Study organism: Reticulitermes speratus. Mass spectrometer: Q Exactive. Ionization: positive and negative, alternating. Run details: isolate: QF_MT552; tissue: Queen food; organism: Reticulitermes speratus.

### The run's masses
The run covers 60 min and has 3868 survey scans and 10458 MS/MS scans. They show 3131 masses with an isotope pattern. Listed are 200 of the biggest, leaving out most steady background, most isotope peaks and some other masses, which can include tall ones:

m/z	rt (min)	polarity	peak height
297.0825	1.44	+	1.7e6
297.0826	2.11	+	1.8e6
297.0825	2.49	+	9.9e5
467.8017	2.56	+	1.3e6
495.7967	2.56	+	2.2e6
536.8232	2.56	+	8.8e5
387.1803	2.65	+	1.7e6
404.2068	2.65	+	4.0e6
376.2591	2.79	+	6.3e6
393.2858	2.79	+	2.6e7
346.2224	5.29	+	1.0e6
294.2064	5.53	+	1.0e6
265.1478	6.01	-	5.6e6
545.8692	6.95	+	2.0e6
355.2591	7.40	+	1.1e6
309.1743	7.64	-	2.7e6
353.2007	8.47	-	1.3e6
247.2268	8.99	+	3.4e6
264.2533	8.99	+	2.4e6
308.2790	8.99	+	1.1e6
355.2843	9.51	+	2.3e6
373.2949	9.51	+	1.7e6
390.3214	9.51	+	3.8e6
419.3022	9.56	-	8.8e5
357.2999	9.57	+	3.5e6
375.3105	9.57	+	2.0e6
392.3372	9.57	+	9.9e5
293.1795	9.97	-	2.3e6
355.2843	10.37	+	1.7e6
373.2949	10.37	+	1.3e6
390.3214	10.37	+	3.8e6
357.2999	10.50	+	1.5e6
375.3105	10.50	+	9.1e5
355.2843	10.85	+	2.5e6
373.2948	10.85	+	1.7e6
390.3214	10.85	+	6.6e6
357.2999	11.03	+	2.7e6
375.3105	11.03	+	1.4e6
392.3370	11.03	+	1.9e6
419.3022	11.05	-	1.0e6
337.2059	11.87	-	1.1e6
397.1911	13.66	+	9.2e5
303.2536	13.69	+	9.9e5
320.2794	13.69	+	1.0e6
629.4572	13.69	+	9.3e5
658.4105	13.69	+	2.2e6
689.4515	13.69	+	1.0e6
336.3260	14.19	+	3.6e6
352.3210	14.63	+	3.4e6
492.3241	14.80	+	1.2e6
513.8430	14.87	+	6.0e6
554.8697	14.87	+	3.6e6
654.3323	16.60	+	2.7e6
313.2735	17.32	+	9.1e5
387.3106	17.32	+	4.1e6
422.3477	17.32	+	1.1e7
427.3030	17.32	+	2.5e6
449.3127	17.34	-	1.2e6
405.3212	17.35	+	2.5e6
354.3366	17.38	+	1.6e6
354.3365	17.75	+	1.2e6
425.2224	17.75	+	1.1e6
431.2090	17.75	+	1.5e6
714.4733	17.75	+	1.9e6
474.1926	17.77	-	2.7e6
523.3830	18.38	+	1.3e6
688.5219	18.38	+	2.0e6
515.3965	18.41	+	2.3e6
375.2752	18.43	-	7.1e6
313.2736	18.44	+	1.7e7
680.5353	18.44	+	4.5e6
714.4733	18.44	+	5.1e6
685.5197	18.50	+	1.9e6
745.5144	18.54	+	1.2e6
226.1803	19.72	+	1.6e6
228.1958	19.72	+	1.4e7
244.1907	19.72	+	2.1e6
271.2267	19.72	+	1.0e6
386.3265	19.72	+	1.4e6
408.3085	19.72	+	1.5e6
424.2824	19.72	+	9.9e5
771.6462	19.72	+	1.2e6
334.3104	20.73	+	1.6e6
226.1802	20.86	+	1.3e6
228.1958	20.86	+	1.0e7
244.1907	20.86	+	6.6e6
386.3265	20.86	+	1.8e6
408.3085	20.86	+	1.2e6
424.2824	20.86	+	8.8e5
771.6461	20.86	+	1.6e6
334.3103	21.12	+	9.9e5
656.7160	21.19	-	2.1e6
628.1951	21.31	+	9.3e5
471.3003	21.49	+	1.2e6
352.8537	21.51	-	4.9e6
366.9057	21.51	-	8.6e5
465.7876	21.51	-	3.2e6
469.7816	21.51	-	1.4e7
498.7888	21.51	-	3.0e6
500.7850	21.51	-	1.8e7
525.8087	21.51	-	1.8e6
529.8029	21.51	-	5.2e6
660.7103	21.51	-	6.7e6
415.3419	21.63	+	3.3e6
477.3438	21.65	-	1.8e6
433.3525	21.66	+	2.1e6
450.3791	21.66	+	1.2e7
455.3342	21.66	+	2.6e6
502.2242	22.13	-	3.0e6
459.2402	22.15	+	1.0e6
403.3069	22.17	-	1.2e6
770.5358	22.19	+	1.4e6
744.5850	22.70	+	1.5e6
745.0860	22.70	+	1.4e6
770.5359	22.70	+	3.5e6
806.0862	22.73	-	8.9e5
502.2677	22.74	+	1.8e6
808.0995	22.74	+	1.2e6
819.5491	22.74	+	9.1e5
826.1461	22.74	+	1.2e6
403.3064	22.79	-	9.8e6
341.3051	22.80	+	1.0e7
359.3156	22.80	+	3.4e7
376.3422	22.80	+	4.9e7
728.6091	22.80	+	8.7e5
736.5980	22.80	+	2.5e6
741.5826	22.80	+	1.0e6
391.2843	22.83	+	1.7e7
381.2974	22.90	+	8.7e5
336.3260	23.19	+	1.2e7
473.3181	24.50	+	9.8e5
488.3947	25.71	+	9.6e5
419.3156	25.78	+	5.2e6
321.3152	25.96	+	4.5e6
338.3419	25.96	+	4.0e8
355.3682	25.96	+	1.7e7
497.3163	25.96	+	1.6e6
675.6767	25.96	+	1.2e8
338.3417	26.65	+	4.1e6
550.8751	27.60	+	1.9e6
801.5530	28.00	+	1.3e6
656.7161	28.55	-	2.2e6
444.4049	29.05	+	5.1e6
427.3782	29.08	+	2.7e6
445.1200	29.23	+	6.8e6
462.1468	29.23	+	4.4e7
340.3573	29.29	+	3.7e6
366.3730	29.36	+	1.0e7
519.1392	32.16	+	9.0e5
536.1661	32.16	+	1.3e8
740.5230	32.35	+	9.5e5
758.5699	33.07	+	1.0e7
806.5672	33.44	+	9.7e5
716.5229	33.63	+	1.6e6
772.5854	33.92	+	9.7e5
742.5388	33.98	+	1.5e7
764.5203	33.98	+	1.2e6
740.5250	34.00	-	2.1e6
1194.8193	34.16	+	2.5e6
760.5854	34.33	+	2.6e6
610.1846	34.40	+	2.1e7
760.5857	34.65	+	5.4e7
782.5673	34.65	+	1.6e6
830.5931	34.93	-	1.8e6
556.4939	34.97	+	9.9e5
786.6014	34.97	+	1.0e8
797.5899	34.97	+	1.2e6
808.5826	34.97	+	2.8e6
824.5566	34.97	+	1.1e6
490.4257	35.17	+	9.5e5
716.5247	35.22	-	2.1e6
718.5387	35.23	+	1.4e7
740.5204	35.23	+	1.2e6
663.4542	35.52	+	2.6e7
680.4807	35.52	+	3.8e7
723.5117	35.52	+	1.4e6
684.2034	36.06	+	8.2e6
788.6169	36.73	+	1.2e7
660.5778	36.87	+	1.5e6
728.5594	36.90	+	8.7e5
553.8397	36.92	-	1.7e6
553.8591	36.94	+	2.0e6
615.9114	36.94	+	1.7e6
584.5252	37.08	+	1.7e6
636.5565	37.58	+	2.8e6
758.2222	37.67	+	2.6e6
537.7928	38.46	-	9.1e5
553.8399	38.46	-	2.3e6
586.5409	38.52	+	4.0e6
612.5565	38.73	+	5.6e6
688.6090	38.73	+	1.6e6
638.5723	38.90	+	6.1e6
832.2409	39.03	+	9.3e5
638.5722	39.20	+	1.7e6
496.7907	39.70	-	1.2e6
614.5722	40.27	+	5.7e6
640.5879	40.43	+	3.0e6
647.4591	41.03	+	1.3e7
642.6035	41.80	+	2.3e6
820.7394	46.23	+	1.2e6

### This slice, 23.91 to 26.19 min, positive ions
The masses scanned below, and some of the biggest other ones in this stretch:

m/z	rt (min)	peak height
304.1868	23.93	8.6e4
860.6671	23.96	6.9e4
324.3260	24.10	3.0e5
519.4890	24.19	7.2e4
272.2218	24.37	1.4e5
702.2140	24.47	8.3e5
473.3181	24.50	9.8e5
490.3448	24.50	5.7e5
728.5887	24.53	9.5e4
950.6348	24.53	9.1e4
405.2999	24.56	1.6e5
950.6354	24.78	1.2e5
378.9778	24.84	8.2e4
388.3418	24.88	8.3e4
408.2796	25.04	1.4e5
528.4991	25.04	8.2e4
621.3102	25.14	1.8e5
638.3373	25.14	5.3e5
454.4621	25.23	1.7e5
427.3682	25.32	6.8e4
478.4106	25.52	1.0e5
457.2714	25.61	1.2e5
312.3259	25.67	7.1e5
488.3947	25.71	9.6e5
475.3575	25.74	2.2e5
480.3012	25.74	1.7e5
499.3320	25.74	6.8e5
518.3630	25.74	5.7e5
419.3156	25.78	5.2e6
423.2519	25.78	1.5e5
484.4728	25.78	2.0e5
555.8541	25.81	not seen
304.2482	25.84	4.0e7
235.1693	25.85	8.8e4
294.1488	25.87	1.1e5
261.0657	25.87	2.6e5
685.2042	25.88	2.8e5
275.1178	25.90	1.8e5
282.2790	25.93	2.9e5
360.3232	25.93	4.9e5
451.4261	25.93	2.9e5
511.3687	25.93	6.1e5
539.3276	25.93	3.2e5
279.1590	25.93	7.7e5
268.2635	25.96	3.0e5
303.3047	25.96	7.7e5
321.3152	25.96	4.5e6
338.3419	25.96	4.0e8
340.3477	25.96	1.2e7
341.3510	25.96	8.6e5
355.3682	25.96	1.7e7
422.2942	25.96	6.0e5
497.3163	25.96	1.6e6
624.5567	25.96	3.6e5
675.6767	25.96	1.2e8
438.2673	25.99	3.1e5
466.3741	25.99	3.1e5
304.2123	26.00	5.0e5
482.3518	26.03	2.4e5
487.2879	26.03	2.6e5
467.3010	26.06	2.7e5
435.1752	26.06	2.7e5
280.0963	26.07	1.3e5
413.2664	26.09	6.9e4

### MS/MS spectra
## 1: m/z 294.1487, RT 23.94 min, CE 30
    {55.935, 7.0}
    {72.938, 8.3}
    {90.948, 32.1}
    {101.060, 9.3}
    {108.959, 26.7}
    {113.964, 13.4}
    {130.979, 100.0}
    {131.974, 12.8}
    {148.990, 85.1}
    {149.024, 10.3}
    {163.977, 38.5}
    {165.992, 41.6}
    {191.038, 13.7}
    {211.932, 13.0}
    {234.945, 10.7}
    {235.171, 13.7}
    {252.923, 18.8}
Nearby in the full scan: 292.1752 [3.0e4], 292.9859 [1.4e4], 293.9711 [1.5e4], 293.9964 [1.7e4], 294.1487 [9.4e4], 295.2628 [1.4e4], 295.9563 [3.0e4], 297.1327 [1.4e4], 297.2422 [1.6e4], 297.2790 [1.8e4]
Probably not a sample metabolite as such: iron adduct ion, FeC12H30O4+.

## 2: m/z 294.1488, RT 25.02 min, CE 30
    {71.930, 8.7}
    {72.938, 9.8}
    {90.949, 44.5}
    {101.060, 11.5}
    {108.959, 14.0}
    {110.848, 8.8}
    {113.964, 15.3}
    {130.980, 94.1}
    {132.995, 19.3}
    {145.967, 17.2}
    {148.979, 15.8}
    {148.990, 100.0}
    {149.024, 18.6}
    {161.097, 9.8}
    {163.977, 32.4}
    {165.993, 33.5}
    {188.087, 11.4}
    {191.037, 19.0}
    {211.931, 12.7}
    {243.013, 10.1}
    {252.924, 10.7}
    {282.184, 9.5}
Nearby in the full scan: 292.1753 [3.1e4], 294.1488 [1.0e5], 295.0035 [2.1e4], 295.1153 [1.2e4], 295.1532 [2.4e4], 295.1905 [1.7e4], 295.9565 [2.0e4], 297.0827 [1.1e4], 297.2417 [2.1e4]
Probably not a sample metabolite as such: iron adduct ion, FeC12H30O4+.

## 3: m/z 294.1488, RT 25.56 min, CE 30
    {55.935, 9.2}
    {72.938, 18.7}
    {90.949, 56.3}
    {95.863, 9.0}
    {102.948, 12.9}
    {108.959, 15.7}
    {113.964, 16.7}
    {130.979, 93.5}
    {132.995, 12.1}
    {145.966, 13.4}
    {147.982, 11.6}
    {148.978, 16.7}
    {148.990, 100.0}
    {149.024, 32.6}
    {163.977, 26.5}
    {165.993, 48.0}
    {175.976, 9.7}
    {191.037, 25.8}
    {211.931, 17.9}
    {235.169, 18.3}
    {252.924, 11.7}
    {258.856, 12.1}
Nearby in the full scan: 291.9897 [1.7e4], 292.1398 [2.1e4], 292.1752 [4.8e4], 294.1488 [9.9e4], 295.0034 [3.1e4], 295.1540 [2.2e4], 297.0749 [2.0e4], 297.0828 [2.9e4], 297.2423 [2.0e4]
Probably not a sample metabolite as such: iron adduct ion, FeC12H30O4+.

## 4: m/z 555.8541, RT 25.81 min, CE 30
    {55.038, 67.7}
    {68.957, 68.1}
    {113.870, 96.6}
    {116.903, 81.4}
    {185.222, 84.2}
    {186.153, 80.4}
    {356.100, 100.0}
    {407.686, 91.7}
Reads as inorganic or metal-containing ion. This scan alone may not settle the call.

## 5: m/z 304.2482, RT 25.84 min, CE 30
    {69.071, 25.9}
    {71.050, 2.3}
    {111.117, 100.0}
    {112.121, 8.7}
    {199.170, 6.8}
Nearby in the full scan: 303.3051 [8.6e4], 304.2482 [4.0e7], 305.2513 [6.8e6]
[M+NH4]+ of C16H30O4, probably 2,2,4-Trimethyl-1,3-pentadienol diisobutyrate, CC(C)C(=O)OCC(C)(C)C(OC(=O)C(C)C)C(C)C. Likely class: Carboxylic acids and derivatives.
Ranked candidates for C16H30O4 [M+NH4]+:
2,2,4-Trimethyl-1,3-pentadienol diisobutyrate, CC(C)C(=O)OCC(C)(C)C(OC(=O)C(C)C)C(C)C, p=0.87
(3-butanoyloxy-2,2,4-trimethylpentyl) butanoate, CCCC(=O)OCC(C)(C)C(OC(=O)CCC)C(C)C, p=0.04
something else, p=0.09
Peak assignments:
69.071 C5H9+
111.117 C8H15+ (C8H19NO4 lost)
199.170 C12H23O2+ (C4H11NO2 lost)

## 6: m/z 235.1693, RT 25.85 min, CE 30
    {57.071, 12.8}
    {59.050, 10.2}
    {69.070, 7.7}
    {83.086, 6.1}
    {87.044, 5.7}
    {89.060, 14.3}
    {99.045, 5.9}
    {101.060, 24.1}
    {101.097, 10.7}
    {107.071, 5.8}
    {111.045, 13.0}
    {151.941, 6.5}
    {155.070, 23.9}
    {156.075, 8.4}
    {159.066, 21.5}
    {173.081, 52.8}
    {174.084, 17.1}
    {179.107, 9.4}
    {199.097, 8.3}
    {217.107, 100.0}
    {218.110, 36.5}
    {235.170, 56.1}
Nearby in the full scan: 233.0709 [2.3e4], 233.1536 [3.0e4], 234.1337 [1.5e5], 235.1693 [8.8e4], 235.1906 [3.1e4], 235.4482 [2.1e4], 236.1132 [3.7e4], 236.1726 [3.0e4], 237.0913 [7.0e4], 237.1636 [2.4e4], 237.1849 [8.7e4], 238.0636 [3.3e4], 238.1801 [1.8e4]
Best ion formula, uncertain: C15H23O2+. This spectrum alone may not be enough to confirm it. Some main peaks are unassigned, so the spectrum may be mixed.

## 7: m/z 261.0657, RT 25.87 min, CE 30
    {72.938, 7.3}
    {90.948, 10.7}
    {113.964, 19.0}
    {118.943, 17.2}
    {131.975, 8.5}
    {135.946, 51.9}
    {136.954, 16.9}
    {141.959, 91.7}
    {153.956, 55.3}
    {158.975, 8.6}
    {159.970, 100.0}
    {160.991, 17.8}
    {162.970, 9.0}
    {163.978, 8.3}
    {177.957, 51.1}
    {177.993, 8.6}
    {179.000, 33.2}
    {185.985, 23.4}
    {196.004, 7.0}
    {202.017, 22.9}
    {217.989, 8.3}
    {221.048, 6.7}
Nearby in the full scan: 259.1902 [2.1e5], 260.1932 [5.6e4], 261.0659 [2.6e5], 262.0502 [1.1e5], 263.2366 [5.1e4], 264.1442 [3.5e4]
Probably not a sample metabolite as such: iron adduct ion, FeC9H19NO4+.

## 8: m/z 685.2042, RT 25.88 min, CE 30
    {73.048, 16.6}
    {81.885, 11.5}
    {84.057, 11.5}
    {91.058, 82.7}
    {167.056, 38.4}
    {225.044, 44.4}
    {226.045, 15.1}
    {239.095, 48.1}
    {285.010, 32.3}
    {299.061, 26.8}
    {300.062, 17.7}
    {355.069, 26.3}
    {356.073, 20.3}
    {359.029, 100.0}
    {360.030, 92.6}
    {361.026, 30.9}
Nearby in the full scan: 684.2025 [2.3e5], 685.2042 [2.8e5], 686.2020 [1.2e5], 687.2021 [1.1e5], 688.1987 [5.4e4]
Reads as siloxane background ion.

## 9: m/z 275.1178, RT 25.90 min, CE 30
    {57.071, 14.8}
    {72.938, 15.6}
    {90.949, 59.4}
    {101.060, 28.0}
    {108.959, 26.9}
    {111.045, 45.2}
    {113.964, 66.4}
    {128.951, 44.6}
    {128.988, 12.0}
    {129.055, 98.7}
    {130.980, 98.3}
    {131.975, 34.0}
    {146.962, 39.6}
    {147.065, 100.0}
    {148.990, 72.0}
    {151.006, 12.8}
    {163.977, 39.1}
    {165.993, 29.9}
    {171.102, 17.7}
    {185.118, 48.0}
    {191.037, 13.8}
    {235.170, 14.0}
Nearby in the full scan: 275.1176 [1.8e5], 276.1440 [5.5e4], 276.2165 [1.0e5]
Probably not a sample metabolite as such: iron adduct ion, FeC11H25NO3+.

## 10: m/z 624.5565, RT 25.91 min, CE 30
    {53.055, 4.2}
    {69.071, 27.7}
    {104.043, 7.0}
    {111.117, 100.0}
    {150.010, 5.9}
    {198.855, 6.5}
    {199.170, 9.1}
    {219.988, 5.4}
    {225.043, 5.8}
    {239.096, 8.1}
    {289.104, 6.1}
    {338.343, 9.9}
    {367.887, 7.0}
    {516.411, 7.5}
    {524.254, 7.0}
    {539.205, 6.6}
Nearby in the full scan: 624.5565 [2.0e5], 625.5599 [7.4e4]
Candidate ion formulas, none certain: C38H74NO5+ 0.43. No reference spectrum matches.

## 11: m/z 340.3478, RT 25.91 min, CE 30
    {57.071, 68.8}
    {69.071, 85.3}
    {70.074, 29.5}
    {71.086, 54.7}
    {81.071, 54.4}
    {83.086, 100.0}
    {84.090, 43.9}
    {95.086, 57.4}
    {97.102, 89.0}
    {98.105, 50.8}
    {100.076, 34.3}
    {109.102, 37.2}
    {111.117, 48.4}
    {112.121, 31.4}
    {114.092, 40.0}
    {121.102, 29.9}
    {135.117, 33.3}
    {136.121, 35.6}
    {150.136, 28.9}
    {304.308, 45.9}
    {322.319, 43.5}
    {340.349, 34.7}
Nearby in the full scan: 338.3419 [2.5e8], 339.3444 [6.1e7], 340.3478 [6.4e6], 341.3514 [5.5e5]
No formula scored well. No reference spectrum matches.

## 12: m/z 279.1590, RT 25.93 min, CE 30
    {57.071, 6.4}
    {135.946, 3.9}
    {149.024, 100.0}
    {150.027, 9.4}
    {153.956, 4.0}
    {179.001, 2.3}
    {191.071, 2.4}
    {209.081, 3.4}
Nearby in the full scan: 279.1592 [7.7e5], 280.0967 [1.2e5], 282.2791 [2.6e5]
Tentatively Dibutyl phthalate, CCCCOC(=O)c1ccccc1C(=O)OCCCC or a related isomer (C16H22O4, [M+H]+). Likely class: Benzene and substituted derivatives.
Peak assignments:
57.071 C4H9+
149.024 C8H5O3+ (C8H18O lost)

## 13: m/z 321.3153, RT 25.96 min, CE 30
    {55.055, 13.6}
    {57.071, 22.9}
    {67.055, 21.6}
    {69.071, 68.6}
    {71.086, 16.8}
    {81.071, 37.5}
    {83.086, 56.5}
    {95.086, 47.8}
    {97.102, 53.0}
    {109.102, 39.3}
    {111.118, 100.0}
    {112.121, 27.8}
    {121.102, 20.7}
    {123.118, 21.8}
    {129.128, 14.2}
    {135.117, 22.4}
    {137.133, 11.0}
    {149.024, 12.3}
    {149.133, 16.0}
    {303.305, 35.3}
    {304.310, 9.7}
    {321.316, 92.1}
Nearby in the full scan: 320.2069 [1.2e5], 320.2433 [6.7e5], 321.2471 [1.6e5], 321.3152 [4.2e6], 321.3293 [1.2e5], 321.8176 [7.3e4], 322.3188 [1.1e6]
The ion is C22H41O+.
Peak assignments:
55.055 C4H7+
57.071 C4H9+
67.055 C5H7+
69.071 C5H9+
71.086 C5H11+
81.071 C6H9+
83.086 C6H11+
95.086 C7H11+
97.102 C7H13+
109.102 C8H13+
111.118 C8H15+
121.102 C9H13+
123.118 C9H15+ (C13H26O lost)
129.128 C8H17O+ (C14H24 lost)
135.117 C10H15+ (C12H26O lost)
137.133 C10H17+ (C12H24O lost)
149.133 C11H17+ (C11H24O lost)
303.305 C22H39+ (H2O lost)
321.316 C22H41O+ (precursor)

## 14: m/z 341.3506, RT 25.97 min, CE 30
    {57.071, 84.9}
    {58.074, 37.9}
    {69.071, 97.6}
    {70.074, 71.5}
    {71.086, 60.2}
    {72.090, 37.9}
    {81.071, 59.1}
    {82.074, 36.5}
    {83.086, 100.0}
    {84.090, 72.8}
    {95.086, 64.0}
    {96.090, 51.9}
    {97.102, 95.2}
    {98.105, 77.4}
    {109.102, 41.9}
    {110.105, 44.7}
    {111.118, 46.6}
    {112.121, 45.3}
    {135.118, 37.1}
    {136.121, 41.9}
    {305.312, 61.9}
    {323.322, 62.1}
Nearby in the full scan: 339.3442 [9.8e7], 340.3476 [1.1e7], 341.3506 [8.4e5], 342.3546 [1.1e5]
No formula scored well. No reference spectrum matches.

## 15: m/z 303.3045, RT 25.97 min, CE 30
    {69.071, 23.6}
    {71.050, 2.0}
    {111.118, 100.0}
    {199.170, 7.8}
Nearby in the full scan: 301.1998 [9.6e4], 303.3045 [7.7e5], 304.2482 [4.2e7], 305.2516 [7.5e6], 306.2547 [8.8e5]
Appears at about the same time as scan 13, and the two masses fit one molecule, C22H40O, as [M+H]+ there and [M+H-H2O]+ here. So this ion is probably C22H39+.
Peak assignments:
69.071 C5H9+
111.118 C8H15+ (C14H24 lost)

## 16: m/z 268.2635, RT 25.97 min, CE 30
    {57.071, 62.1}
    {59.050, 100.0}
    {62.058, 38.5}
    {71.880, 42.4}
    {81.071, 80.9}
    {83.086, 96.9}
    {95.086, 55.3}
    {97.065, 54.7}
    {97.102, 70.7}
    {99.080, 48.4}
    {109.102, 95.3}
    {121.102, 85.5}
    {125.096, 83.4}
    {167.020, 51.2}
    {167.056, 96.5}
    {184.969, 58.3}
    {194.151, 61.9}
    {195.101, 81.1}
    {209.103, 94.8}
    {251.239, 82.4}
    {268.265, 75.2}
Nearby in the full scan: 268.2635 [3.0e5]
Best ion formula, uncertain: C17H34NO+.
Peak assignments:
57.071 C4H9+
59.050 C3H7O+
81.071 C6H9+ (C11H25NO lost)
83.086 C6H11+ (C11H23NO lost)
95.086 C7H11+ (C10H23NO lost)
97.065 C6H9O+ (C11H25N lost)
97.102 C7H13+ (C10H21NO lost)
99.080 C6H11O+ (C11H23N lost)
109.102 C8H13+ (C9H21NO lost)
121.102 C9H13+
125.096 C8H13O+ (C9H21N lost)
268.265 C17H34NO+ (precursor)

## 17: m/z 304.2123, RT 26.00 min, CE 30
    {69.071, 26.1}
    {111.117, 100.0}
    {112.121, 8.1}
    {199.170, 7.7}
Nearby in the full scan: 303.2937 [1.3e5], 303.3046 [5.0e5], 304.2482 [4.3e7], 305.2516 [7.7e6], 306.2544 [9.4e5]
Candidate ion formulas, none certain: C15H30NO5+ 0.57. If C15H30NO5+: fragment formulas: 199.170 C12H23O2+, 111.117 C8H15+, 69.071 C5H9+. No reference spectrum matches. The spectrum may be mixed.

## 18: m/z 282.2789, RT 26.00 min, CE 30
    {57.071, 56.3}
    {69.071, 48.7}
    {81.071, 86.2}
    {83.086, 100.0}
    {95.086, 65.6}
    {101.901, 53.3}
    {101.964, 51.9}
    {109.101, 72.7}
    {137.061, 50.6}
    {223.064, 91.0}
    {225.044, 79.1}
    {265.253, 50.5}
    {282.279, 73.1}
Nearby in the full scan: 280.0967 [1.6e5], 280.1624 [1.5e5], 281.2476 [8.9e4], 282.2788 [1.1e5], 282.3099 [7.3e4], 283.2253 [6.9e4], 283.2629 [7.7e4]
The ion is C18H36NO+.
Peak assignments:
57.071 C4H9+
69.071 C5H9+
81.071 C6H9+
83.086 C6H11+ (C12H25NO lost)
95.086 C7H11+ (C11H25NO lost)
109.101 C8H13+ (C10H23NO lost)
265.253 C18H33O+ (NH3 lost)
282.279 C18H36NO+ (precursor)

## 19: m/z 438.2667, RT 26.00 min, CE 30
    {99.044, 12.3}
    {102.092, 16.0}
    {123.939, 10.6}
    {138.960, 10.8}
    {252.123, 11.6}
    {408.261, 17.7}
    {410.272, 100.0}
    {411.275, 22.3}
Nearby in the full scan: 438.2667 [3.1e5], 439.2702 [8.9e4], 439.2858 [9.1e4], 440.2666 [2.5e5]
Mass differences fit CO to 410.272. No formula scored well. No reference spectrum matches.

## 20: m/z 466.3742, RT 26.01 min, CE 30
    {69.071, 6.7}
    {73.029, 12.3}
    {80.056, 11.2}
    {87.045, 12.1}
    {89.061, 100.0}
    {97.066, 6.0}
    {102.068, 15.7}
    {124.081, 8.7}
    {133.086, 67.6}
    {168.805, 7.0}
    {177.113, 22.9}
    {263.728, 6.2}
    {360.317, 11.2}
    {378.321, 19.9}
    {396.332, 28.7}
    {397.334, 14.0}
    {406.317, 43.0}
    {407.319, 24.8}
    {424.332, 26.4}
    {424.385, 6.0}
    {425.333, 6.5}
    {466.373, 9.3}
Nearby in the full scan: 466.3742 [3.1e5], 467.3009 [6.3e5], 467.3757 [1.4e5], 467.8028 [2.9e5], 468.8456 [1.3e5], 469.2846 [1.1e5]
Best ion formula, uncertain: C24H52NO7+. This spectrum alone may not be enough to confirm it.
Peak assignments:
69.071 C5H9+
73.029 C3H5O2+
87.045 C4H7O2+
97.066 C6H9O+
378.321 C20H44NO5+ (C4H8O2 lost)
406.317 C21H44NO6+ (C3H8O lost)
466.373 C24H52NO7+ (precursor)

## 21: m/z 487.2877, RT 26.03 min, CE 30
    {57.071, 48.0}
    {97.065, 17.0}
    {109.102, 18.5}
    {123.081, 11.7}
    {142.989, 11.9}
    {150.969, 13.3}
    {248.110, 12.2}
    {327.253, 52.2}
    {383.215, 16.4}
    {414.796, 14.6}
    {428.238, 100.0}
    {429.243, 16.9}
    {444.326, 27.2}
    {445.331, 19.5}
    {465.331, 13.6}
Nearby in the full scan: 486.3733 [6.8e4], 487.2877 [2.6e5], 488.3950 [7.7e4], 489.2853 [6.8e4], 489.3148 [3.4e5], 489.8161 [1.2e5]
No formula scored well. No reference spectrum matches.

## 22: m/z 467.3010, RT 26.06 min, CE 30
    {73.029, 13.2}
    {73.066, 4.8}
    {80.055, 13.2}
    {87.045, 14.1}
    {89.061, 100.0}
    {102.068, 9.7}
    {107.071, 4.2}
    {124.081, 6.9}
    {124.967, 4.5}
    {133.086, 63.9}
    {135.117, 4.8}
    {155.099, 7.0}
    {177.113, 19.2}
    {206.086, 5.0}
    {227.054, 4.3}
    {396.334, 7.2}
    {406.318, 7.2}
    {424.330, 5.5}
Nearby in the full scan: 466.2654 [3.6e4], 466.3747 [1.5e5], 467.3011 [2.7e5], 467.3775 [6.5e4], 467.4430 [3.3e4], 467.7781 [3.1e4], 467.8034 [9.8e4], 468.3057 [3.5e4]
Reads as multiply charged ion. Another ion of the same compound would help confirm this.

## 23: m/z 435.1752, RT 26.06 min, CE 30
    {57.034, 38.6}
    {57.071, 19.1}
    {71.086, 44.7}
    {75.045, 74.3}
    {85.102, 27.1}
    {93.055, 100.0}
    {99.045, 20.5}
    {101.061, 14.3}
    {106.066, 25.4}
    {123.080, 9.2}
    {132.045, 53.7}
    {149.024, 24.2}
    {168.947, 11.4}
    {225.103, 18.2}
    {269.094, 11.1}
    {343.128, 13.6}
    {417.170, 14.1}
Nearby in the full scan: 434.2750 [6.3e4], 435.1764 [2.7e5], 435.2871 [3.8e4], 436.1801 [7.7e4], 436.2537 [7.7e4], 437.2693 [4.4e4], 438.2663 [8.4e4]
Best ion formula, uncertain: C21H27N2O8+.
Ranked candidates for C21H26N2O8 [M+H]+:
O=C(Nc1ccc(Cc2ccc(NC(=O)OCC(O)CO)cc2)cc1)OCC(O)CO (in silico), p=0.18
something else, p=0.82
Peak assignments:
57.034 C3H5O+
57.071 C4H9+
71.086 C5H11+
75.045 C3H7O2+
85.102 C6H13+
93.055 C3H9O3+
99.045 C5H7O2+
101.061 C5H9O2+
106.066 C7H8N+
123.080 C8H11O+
132.045 C8H6NO+
149.024 C8H5O3+
225.103 C14H13N2O+

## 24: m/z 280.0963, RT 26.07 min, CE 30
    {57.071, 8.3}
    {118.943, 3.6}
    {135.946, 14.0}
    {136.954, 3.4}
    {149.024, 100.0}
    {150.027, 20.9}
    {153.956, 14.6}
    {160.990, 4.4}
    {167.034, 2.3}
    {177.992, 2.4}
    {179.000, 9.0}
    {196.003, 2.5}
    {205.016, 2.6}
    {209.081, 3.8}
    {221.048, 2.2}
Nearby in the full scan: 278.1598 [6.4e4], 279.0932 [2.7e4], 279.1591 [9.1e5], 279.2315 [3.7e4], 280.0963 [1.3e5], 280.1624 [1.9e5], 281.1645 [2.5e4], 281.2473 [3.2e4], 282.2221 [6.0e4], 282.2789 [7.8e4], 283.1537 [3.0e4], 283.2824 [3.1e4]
Candidate ion formulas, none certain: C17H14NO3+ 0.15. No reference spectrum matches. The spectrum may be mixed.

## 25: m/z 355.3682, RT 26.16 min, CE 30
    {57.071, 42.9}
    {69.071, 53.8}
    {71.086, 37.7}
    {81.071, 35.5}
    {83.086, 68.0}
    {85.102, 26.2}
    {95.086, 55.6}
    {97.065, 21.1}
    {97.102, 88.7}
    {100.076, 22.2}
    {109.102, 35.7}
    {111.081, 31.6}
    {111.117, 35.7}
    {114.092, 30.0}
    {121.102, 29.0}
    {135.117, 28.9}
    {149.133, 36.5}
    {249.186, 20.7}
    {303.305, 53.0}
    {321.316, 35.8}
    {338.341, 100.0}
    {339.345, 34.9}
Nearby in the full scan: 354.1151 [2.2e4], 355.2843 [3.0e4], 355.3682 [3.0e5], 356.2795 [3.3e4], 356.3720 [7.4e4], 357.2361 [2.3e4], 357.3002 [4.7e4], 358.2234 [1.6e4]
The ion is C22H47N2O+.
Peak assignments:
57.071 C4H9+
69.071 C5H9+
71.086 C5H11+
81.071 C6H9+
83.086 C6H11+
85.102 C6H13+
95.086 C7H11+
97.065 C6H9O+
97.102 C7H13+
100.076 C5H10NO+
109.102 C8H13+
111.081 C7H11O+
111.117 C8H15+
114.092 C6H12NO+
121.102 C9H13+
135.117 C10H15+
149.133 C11H17+

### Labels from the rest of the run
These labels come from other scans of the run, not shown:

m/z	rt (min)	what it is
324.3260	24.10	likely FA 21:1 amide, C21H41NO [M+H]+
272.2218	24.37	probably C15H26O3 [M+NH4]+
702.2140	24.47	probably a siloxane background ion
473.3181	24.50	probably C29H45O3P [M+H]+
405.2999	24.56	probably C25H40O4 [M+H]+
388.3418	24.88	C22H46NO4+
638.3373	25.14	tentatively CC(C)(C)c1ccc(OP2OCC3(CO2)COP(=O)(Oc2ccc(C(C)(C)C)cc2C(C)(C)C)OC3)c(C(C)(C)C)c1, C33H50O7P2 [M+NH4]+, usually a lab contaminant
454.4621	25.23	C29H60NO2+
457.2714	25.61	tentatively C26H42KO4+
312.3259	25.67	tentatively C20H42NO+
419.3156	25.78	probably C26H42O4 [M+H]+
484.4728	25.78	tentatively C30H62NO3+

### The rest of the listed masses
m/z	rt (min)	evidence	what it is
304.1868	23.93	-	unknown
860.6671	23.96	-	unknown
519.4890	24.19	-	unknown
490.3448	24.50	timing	probably [M+NH4]+ of the molecule that gives 473.3181 (C29H45O3P)
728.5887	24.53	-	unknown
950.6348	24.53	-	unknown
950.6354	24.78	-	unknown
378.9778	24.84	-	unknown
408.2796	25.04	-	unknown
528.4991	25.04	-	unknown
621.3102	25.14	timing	probably [M+H]+ of the molecule that gives 638.3373 (C33H50O7P2), usually a lab contaminant
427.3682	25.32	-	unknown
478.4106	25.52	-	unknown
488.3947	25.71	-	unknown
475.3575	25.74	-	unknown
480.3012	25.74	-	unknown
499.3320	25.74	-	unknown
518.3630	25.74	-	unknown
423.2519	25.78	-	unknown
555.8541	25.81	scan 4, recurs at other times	probably an inorganic or metal-containing ion (not in the survey scan, so doubtful) (perhaps background, or a peak's tail)
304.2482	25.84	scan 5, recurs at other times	likely 2,2,4-Trimethyl-1,3-pentadienol diisobutyrate, C16H30O4 [M+NH4]+, usually a lab contaminant (perhaps background, or a peak's tail)
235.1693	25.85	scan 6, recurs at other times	tentatively C15H23O2+ (the spectrum may be mixed) (perhaps background, or a peak's tail)
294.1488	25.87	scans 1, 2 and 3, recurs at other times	probably an iron adduct ion (perhaps background, or a peak's tail)
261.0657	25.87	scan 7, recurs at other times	probably an iron adduct ion (perhaps background, or a peak's tail)
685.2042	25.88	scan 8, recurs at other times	probably a siloxane background ion (perhaps background, or a peak's tail)
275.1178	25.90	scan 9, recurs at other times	probably an iron adduct ion (perhaps background, or a peak's tail)
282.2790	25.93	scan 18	C18H36NO+
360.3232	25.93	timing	probably [M+Na]+ of the molecule that gives 355.3682 (C22H43NO)
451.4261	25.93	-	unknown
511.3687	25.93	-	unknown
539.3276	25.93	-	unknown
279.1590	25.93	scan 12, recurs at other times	tentatively Dibutyl phthalate or an isomer, C16H22O4 [M+H]+, usually a lab contaminant (perhaps background, or a peak's tail)
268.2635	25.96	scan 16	tentatively C17H34NO+
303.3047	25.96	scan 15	probably C22H39+
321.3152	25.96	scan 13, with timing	probably [M+H-NH3]+ of the molecule that gives 355.3682 (C22H43NO)
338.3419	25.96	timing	probably [M+H]+ of the molecule that gives 355.3682 (C22H43NO)
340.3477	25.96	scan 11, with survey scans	probably an isotope peak of 338.3419
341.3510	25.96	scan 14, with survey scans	probably an isotope peak of 338.3419
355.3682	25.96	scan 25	C22H47N2O+, which with 338.3419, 360.3232 and 321.3152 fits [M+NH4]+ of C22H43NO
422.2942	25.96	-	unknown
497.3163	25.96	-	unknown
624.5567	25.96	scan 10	unknown
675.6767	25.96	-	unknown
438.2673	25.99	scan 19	unknown
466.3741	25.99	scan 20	tentatively C24H52NO7+
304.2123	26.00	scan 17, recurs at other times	unknown (perhaps background, or a peak's tail)
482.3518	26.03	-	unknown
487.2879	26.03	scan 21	unknown
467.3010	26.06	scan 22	probably a multiply charged ion
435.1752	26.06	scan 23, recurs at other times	tentatively C21H27N2O8+ (perhaps background, or a peak's tail)
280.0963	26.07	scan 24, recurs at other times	unknown (perhaps background, or a peak's tail)
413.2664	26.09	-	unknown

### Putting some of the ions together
- At 24.50 min, 2 masses probably come from one molecule, C29H45O3P: 473.3181 [M+H]+ and 490.3448 [M+NH4]+.
- At 25.14 min, 2 masses probably come from one molecule, tentatively CC(C)(C)c1ccc(OP2OCC3(CO2)COP(=O)(Oc2ccc(C(C)(C)C)cc2C(C)(C)C)OC3)c(C(C)(C)C)c1 (C33H50O7P2), usually a lab contaminant: 638.3373 [M+NH4]+ and 621.3102 [M+H]+.
- At 25.96 min, 4 masses probably come from one molecule, C22H43NO: 355.3682 [M+NH4]+, 338.3419 [M+H]+, 360.3232 [M+Na]+ and 321.3152 [M+H-NH3]+.